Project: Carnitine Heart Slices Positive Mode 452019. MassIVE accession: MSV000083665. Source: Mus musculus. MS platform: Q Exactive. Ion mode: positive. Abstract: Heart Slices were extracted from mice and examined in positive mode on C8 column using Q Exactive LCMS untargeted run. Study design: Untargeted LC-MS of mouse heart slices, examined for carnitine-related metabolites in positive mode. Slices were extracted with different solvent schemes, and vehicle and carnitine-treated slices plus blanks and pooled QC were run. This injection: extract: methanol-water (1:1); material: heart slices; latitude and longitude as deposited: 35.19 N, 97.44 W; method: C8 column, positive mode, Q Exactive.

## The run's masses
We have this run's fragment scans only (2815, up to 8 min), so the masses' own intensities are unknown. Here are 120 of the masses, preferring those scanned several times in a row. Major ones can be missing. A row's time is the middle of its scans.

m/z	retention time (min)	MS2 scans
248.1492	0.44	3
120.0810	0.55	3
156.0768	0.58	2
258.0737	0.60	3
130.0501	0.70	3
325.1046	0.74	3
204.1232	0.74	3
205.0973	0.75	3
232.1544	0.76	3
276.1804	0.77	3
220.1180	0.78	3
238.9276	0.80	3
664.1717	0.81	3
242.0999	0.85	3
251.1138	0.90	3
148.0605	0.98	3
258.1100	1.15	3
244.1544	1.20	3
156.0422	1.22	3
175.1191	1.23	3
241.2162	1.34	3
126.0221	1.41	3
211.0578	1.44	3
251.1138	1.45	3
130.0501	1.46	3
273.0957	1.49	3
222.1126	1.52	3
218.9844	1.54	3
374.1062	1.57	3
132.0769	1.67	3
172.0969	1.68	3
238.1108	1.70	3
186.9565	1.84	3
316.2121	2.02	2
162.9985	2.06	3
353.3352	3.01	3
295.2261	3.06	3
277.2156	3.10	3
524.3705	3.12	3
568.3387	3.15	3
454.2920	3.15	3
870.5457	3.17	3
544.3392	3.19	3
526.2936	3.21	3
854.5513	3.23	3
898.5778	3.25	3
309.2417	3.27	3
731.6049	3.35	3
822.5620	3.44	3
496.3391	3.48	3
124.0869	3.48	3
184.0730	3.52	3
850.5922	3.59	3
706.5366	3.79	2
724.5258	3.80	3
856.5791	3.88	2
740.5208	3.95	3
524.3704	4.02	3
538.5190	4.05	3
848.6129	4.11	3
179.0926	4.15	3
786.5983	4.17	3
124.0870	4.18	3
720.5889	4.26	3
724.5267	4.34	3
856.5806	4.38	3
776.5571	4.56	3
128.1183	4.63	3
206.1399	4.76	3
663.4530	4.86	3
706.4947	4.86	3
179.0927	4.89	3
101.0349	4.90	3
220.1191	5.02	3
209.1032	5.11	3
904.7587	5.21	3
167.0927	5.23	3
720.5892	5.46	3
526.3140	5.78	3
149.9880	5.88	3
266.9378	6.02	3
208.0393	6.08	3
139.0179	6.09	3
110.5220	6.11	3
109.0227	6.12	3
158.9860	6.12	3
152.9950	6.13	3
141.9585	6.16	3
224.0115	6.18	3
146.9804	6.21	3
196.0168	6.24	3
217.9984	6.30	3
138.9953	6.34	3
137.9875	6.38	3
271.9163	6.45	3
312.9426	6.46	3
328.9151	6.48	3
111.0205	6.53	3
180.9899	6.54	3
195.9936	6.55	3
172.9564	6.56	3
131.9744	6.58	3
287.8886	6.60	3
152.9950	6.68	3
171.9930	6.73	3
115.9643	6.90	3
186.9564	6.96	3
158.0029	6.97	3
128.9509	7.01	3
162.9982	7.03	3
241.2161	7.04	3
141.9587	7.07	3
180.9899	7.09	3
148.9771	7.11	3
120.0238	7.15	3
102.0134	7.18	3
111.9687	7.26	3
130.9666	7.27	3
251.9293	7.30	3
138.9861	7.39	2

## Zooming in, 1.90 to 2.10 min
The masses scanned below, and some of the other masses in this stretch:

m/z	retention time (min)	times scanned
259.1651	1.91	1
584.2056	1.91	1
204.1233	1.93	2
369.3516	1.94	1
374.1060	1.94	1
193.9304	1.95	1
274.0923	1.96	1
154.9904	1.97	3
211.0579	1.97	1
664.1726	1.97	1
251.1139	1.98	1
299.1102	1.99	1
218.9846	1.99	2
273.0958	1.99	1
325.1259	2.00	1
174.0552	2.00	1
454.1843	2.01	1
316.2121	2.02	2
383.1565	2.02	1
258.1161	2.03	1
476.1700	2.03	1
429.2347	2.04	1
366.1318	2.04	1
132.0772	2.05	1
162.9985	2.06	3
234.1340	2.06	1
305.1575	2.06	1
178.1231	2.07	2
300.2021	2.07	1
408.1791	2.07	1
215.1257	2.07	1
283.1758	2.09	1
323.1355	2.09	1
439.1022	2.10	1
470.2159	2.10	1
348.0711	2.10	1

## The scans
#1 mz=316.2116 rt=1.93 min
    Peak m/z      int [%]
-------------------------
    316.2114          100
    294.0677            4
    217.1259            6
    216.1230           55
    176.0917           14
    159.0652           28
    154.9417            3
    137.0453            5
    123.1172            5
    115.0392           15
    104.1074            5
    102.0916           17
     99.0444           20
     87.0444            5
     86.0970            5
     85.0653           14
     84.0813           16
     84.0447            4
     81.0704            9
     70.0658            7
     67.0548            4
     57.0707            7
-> [M+H]+ of C16H29NO5; best candidate, uncertain: COC(=O)CCC(=O)OCCN1C(C)(C)CC(O)CC1(C)C. (p = 0.61).
Fragment ions:
  316.2114 C16H30NO5+ precursor
  216.1230 C10H18NO4+
  176.0917 C7H14NO4+
  159.0652 C7H11O4+
  137.0453 C4H9O5+
  123.1172 C9H15+
  115.0392 C5H7O3+
  104.1074 C5H14NO+
  102.0916 C5H12NO+
  99.0444 C5H7O2+
  87.0444 C4H7O2+
  86.0970 C5H12N+
  85.0653 C5H9O+
  84.0813 C5H10N+
  84.0447 C4H6NO+
  81.0704 C6H9+
  70.0658 C4H8N+
  67.0548 C5H7+
  57.0707 C4H9+
Structure candidates for C16H29NO5 [M+H]+, most likely first:
  COC(=O)CCC(=O)OCCN1C(C)(C)CC(O)CC1(C)C, p=0.61
  C=C(CC(=O)OC)OOCCN1C(C)(C)CC(O)CC1(C)C, p=0.06
  COC(=O)CCC(=O)OCCN1C(C)(C)CCC(O)C1(C)C, p=0.03
  something else, p=0.30

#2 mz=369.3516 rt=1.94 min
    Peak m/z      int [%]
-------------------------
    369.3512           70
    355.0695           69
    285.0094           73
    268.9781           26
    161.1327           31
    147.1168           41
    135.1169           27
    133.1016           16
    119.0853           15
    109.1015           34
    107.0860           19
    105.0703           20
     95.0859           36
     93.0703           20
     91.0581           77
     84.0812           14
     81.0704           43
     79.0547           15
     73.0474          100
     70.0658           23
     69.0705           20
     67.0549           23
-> By mass alone: 161.1327 C12H17+, 147.1168 C11H15+, 135.1169 C10H15+, 133.1016 C10H13+, 119.0853 C9H11+, 109.1015 C8H13+, 107.0860 C8H11+, 105.0703 C8H9+, 95.0859 C7H11+, 93.0703 C7H9+, 84.0812 C5H10N+, 81.0704 C6H9+, 79.0547 C6H7+, 70.0658 C4H8N+, 69.0705 C5H9+, 67.0549 C5H7+. No confident formula. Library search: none.

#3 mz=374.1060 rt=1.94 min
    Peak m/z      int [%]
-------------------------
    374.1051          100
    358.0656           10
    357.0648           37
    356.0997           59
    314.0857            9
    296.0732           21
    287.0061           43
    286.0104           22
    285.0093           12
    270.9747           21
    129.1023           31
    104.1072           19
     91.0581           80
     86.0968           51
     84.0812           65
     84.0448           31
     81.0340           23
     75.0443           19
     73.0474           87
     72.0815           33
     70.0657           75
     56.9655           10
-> Composition C13H21NNaO10+; not identified further. A better scan would help confirm this.

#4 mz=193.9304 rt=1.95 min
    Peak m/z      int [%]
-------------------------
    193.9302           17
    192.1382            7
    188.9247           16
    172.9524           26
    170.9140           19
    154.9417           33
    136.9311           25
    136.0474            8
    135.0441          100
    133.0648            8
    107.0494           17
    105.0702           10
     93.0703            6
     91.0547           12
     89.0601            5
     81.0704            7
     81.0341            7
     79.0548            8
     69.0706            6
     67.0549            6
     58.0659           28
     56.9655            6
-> No confident formula. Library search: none.

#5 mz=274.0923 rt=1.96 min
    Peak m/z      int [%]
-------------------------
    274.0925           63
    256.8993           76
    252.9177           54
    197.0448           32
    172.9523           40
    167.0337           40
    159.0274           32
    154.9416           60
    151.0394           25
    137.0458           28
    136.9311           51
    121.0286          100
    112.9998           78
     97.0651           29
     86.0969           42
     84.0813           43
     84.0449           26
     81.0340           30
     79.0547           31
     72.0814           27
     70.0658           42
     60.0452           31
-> Tentatively 5-N-Acetyl-2-deoxy-2,3-didehydro-neuraminic acid, CC(=O)NC1C(O)C=C(C(=O)O)OC1C(O)C(O)CO or a related isomer (C11H17NO8, [M+H-H2O]+). (p = 0.50).
Fragment ions:
  274.0925 C11H16NO7+ precursor
  197.0448 C9H9O5+
  167.0337 C8H7O4+
  151.0394 C8H7O3+
  137.0458 C4H9O5+
  121.0286 C7H5O2+
  97.0651 C6H9O+
  86.0969 C5H12N+
  84.0813 C5H10N+
  84.0449 C4H6NO+
  81.0340 C5H5O+
  79.0547 C6H7+
  72.0814 C4H10N+
  70.0658 C4H8N+
  60.0452 C2H6NO+
Structure candidates, most likely first:
  5-N-Acetyl-2-deoxy-2,3-didehydro-neuraminic acid, CC(=O)NC1C(O)C=C(C(=O)O)OC1C(O)C(O)CO as [M+H-H2O]+, p=0.39
  N-acetylneuraminate, CC(=O)NC1C(O)CC(O)(C(=O)O)OC1C(O)C(O)CO as [M+H-2H2O]+, p=0.19
  N-acetyl-2,7-anhydro-alpha-neuraminic acid, CC(=O)NC1C(O)CC2(C(=O)O)OC(C(O)CO)C1O2 as [M+H-H2O]+, p=0.04
  CC(=O)NC1C2CC(O)(OC1C(O)C(O)CO)C(=O)O2 as [M+H-H2O]+, p=0.04
  CC(=O)NC1C=C(C(=O)O)OC(C(O)C(O)CO)C1O as [M+H-H2O]+, p=0.03
  something else, p=0.31

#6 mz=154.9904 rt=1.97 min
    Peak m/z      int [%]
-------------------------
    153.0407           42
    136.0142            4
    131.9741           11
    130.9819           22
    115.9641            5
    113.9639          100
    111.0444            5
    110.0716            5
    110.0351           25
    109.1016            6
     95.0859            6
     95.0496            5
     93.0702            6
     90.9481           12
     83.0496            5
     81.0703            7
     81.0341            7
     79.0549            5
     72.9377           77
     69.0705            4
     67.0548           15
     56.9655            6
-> Probably not a sample metabolite as such: iron adduct ion, FeC4H7N2O+. (p = 0.94)

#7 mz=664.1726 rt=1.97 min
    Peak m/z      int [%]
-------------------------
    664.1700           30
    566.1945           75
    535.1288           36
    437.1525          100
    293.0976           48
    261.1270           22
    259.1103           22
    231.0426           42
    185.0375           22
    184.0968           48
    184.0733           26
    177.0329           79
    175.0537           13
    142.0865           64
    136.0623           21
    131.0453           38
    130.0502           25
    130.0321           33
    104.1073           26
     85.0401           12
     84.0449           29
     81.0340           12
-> By mass alone: 130.0502 C5H8NO3+, 104.1073 C5H14NO+, 85.0401 C3H5N2O+, 84.0449 C4H6NO+, 81.0340 C5H5O+. No confident formula. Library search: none.

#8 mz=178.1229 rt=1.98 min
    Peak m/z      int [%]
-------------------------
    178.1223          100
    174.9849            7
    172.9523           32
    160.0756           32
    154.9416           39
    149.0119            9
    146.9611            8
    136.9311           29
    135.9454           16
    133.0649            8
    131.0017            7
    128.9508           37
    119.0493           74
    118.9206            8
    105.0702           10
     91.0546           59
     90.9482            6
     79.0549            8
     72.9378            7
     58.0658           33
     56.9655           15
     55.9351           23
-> Likely formula C11H15NO ([M+H]+, ion C11H16NO+).

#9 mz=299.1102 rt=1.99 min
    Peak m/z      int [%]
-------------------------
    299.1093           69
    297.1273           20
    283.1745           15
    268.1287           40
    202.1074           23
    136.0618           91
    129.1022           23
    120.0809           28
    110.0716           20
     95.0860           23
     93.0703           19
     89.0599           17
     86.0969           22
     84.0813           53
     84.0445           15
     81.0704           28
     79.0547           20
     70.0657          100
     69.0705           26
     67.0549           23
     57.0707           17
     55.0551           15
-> By mass alone: 120.0809 C8H10N+, 110.0716 C5H8N3+, 95.0860 C7H11+, 93.0703 C7H9+, 89.0599 C4H9O2+, 86.0969 C5H12N+, 84.0813 C5H10N+, 84.0445 C4H6NO+, 81.0704 C6H9+, 79.0547 C6H7+, 70.0657 C4H8N+, 69.0705 C5H9+, 67.0549 C5H7+, 57.0707 C4H9+, 55.0551 C4H7+. No confident formula. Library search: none.

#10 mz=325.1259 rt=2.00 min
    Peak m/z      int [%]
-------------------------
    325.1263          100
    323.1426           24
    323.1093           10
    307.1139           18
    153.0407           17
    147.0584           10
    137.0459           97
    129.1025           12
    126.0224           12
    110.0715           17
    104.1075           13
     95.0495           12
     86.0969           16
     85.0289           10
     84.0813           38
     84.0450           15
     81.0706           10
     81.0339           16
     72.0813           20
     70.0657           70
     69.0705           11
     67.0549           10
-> By mass alone: 129.1025 C6H13N2O+, 110.0715 C5H8N3+, 104.1075 C5H14NO+, 95.0495 C6H7O+, 86.0969 C5H12N+, 85.0289 C4H5O2+, 84.0813 C5H10N+, 84.0450 C4H6NO+, 81.0706 C6H9+, 81.0339 C5H5O+, 72.0813 C4H10N+, 70.0657 C4H8N+, 69.0705 C5H9+, 67.0549 C5H7+. Candidate ion formulas, none certain: C12H17N6O5+, score 0.14. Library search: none.

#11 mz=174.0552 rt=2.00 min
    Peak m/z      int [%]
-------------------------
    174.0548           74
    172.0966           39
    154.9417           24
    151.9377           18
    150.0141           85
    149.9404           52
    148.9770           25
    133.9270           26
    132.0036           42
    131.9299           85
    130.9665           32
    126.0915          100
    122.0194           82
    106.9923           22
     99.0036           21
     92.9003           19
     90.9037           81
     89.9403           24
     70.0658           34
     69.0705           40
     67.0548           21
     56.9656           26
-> Best ion formula, uncertain: C10H8NO2+. This spectrum alone may not be enough to confirm it. Some main peaks are unassigned, so the spectrum may be mixed.

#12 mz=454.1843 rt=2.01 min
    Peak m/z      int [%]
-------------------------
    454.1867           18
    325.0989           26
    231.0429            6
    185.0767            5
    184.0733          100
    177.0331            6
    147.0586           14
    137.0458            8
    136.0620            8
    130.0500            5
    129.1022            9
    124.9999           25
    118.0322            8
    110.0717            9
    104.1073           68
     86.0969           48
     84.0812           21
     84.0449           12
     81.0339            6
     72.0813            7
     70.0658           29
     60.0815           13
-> By mass alone: 110.0717 C5H8N3+, 104.1073 C5H14NO+, 86.0969 C5H12N+, 84.0812 C5H10N+, 84.0449 C4H6NO+, 81.0339 C5H5O+, 72.0813 C4H10N+, 70.0658 C4H8N+, 60.0815 C3H10N+. No confident formula. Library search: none.

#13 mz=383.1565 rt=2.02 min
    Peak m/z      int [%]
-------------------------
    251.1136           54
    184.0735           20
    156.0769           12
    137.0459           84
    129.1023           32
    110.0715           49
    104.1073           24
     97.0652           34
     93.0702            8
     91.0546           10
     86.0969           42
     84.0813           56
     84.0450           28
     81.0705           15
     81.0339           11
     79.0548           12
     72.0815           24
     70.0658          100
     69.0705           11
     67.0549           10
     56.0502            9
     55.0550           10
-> By mass alone: 156.0769 C6H10N3O2+, 110.0715 C5H8N3+, 104.1073 C5H14NO+, 97.0652 C6H9O+, 93.0702 C7H9+, 91.0546 C7H7+, 86.0969 C5H12N+, 84.0813 C5H10N+, 84.0450 C4H6NO+, 81.0705 C6H9+, 81.0339 C5H5O+, 79.0548 C6H7+, 72.0815 C4H10N+, 70.0658 C4H8N+, 69.0705 C5H9+, 67.0549 C5H7+, 56.0502 C3H6N+, 55.0550 C4H7+. No confident formula. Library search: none.

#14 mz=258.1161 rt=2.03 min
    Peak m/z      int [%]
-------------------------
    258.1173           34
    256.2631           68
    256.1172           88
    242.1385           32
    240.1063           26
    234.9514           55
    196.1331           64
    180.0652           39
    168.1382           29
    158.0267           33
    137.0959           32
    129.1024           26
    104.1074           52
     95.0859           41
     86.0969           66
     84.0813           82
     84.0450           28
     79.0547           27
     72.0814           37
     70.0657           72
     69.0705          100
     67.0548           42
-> Neutral losses: H2O to 240.1063. By mass alone: 104.1074 C5H14NO+, 95.0859 C7H11+, 86.0969 C5H12N+, 84.0813 C5H10N+, 84.0450 C4H6NO+, 79.0547 C6H7+, 72.0814 C4H10N+, 70.0657 C4H8N+, 69.0705 C5H9+, 67.0548 C5H7+. No confident formula. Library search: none.

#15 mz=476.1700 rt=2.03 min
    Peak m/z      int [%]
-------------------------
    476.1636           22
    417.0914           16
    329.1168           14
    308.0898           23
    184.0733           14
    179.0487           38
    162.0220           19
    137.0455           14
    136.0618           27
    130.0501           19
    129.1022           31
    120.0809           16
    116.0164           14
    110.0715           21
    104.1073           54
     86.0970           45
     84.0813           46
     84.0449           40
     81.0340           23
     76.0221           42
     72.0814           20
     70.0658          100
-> By mass alone: 130.0501 C5H8NO3+, 120.0809 C8H10N+, 110.0715 C5H8N3+, 104.1073 C5H14NO+, 86.0970 C5H12N+, 84.0813 C5H10N+, 84.0449 C4H6NO+, 81.0340 C5H5O+, 72.0814 C4H10N+, 70.0658 C4H8N+. No confident formula. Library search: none.

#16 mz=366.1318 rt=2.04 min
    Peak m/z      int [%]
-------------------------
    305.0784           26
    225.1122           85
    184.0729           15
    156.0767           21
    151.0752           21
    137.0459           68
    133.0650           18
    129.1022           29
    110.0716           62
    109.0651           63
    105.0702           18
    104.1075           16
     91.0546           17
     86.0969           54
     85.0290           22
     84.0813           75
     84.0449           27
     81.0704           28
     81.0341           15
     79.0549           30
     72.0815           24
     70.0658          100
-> By mass alone: 156.0767 C6H10N3O2+, 110.0716 C5H8N3+, 109.0651 C7H9O+, 105.0702 C8H9+, 104.1075 C5H14NO+, 91.0546 C7H7+, 86.0969 C5H12N+, 85.0290 C4H5O2+, 84.0813 C5H10N+, 84.0449 C4H6NO+, 81.0704 C6H9+, 81.0341 C5H5O+, 79.0549 C6H7+, 72.0815 C4H10N+, 70.0658 C4H8N+. No confident formula. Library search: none.

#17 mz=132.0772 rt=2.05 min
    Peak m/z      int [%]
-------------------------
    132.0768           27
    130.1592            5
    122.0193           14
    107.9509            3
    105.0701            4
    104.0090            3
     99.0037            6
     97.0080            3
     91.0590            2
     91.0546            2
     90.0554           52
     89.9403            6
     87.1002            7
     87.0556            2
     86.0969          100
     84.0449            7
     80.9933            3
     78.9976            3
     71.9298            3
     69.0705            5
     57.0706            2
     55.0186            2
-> Composition C4H10N3O2+; not identified further. Some main peaks are unassigned, so the spectrum may be mixed.

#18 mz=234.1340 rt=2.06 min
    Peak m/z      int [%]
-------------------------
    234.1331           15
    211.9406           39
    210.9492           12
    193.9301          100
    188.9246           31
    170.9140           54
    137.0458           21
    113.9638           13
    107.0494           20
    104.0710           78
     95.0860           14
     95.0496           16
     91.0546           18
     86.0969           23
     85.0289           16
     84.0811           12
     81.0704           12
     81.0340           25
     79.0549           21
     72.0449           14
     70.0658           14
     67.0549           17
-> Best ion formula, uncertain: C10H20NO5+. This spectrum alone may not be enough to confirm it. (p = 0.63).
Fragment ions:
  234.1331 C10H20NO5+ precursor
  137.0458 C4H9O5+
  107.0494 C7H7O+
  104.0710 C4H10NO2+
  95.0860 C7H11+
  95.0496 C6H7O+
  91.0546 C7H7+
  86.0969 C5H12N+
  85.0289 C4H5O2+
  84.0811 C5H10N+
  81.0704 C6H9+
  81.0340 C5H5O+
  79.0549 C6H7+
  72.0449 C3H6NO+
  70.0658 C4H8N+
  67.0549 C5H7+
Structure candidates for C10H19NO5 [M+H]+, most likely first:
  Methyl pantothenate, COC(=O)CCNC(=O)C(O)C(C)(C)CO, p=0.35
  something else, p=0.65

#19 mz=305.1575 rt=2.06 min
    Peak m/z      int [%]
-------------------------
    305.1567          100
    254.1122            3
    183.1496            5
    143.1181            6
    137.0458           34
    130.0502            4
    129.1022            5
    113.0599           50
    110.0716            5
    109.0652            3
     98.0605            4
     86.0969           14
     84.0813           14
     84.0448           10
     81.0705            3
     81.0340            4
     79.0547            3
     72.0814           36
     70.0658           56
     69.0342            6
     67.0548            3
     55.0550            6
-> By mass alone: 130.0502 C5H8NO3+, 113.0599 C6H9O2+, 110.0716 C5H8N3+, 109.0652 C7H9O+, 98.0605 C5H8NO+, 86.0969 C5H12N+, 84.0813 C5H10N+, 84.0448 C4H6NO+, 81.0705 C6H9+, 81.0340 C5H5O+, 79.0547 C6H7+, 72.0814 C4H10N+, 70.0658 C4H8N+, 69.0342 C4H5O+, 67.0548 C5H7+, 55.0550 C4H7+. No confident formula. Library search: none.

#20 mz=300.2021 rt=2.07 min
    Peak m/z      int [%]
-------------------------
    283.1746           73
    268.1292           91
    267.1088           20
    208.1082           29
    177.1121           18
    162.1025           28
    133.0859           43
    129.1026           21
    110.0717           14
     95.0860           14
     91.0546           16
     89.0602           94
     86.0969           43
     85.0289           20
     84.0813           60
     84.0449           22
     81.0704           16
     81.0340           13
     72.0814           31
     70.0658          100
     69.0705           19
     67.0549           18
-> Best ion formula, uncertain: C12H30NO7+. A better scan would help confirm this. (p = 0.79).
Fragment ions:
  283.1746 C12H27O7+
  133.0859 C6H13O3+
  95.0860 C7H11+
  91.0546 C7H7+
  89.0602 C4H9O2+
  85.0289 C4H5O2+
  81.0704 C6H9+
  81.0340 C5H5O+
  69.0705 C5H9+
  67.0549 C5H7+

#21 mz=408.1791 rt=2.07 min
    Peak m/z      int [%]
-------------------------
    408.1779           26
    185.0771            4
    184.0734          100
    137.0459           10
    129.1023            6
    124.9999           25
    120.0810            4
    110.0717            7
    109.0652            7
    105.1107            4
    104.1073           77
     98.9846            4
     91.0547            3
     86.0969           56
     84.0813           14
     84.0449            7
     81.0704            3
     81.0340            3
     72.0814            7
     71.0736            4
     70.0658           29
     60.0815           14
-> By mass alone: 110.0717 C5H8N3+, 109.0652 C7H9O+, 104.1073 C5H14NO+, 86.0969 C5H12N+, 84.0813 C5H10N+, 84.0449 C4H6NO+, 72.0814 C4H10N+, 70.0658 C4H8N+, 60.0815 C3H10N+. No confident formula. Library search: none.

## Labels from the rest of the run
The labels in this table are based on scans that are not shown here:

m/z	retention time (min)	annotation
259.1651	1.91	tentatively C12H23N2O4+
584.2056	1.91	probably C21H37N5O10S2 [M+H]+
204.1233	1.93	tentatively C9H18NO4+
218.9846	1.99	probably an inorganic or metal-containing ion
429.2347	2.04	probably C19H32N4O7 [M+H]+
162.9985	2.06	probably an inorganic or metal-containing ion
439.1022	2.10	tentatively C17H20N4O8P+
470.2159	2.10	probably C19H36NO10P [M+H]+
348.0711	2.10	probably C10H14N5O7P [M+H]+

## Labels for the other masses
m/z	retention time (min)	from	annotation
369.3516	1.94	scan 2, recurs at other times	no label (perhaps background, or a peak's tail)
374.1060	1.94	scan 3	probably C13H21NNaO10+
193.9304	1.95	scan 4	no label
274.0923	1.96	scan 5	tentatively 5-N-Acetyl-2-deoxy-2,3-didehydro-neuraminic acid or an isomer, C11H17NO8 [M+H-H2O]+
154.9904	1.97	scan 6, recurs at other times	probably an iron adduct ion (perhaps background, or a peak's tail)
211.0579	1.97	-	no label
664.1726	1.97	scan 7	no label
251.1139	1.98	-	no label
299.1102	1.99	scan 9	no label
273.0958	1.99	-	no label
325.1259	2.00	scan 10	no label
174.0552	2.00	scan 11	tentatively C10H8NO2+ (the spectrum may be mixed)
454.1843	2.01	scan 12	no label
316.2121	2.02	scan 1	tentatively COC(=O)CCC(=O)OCCN1C(C)(C)CC(O)CC1(C)C, C16H29NO5 [M+H]+, usually a lab contaminant
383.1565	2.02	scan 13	no label
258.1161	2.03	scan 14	no label
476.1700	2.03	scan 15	no label
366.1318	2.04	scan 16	no label
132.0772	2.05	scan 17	probably C4H10N3O2+ (the spectrum may be mixed)
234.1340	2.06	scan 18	tentatively C10H20NO5+
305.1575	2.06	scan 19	no label
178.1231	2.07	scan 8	probably C11H15NO [M+H]+
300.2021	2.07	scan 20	tentatively C12H30NO7+
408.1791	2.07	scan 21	no label
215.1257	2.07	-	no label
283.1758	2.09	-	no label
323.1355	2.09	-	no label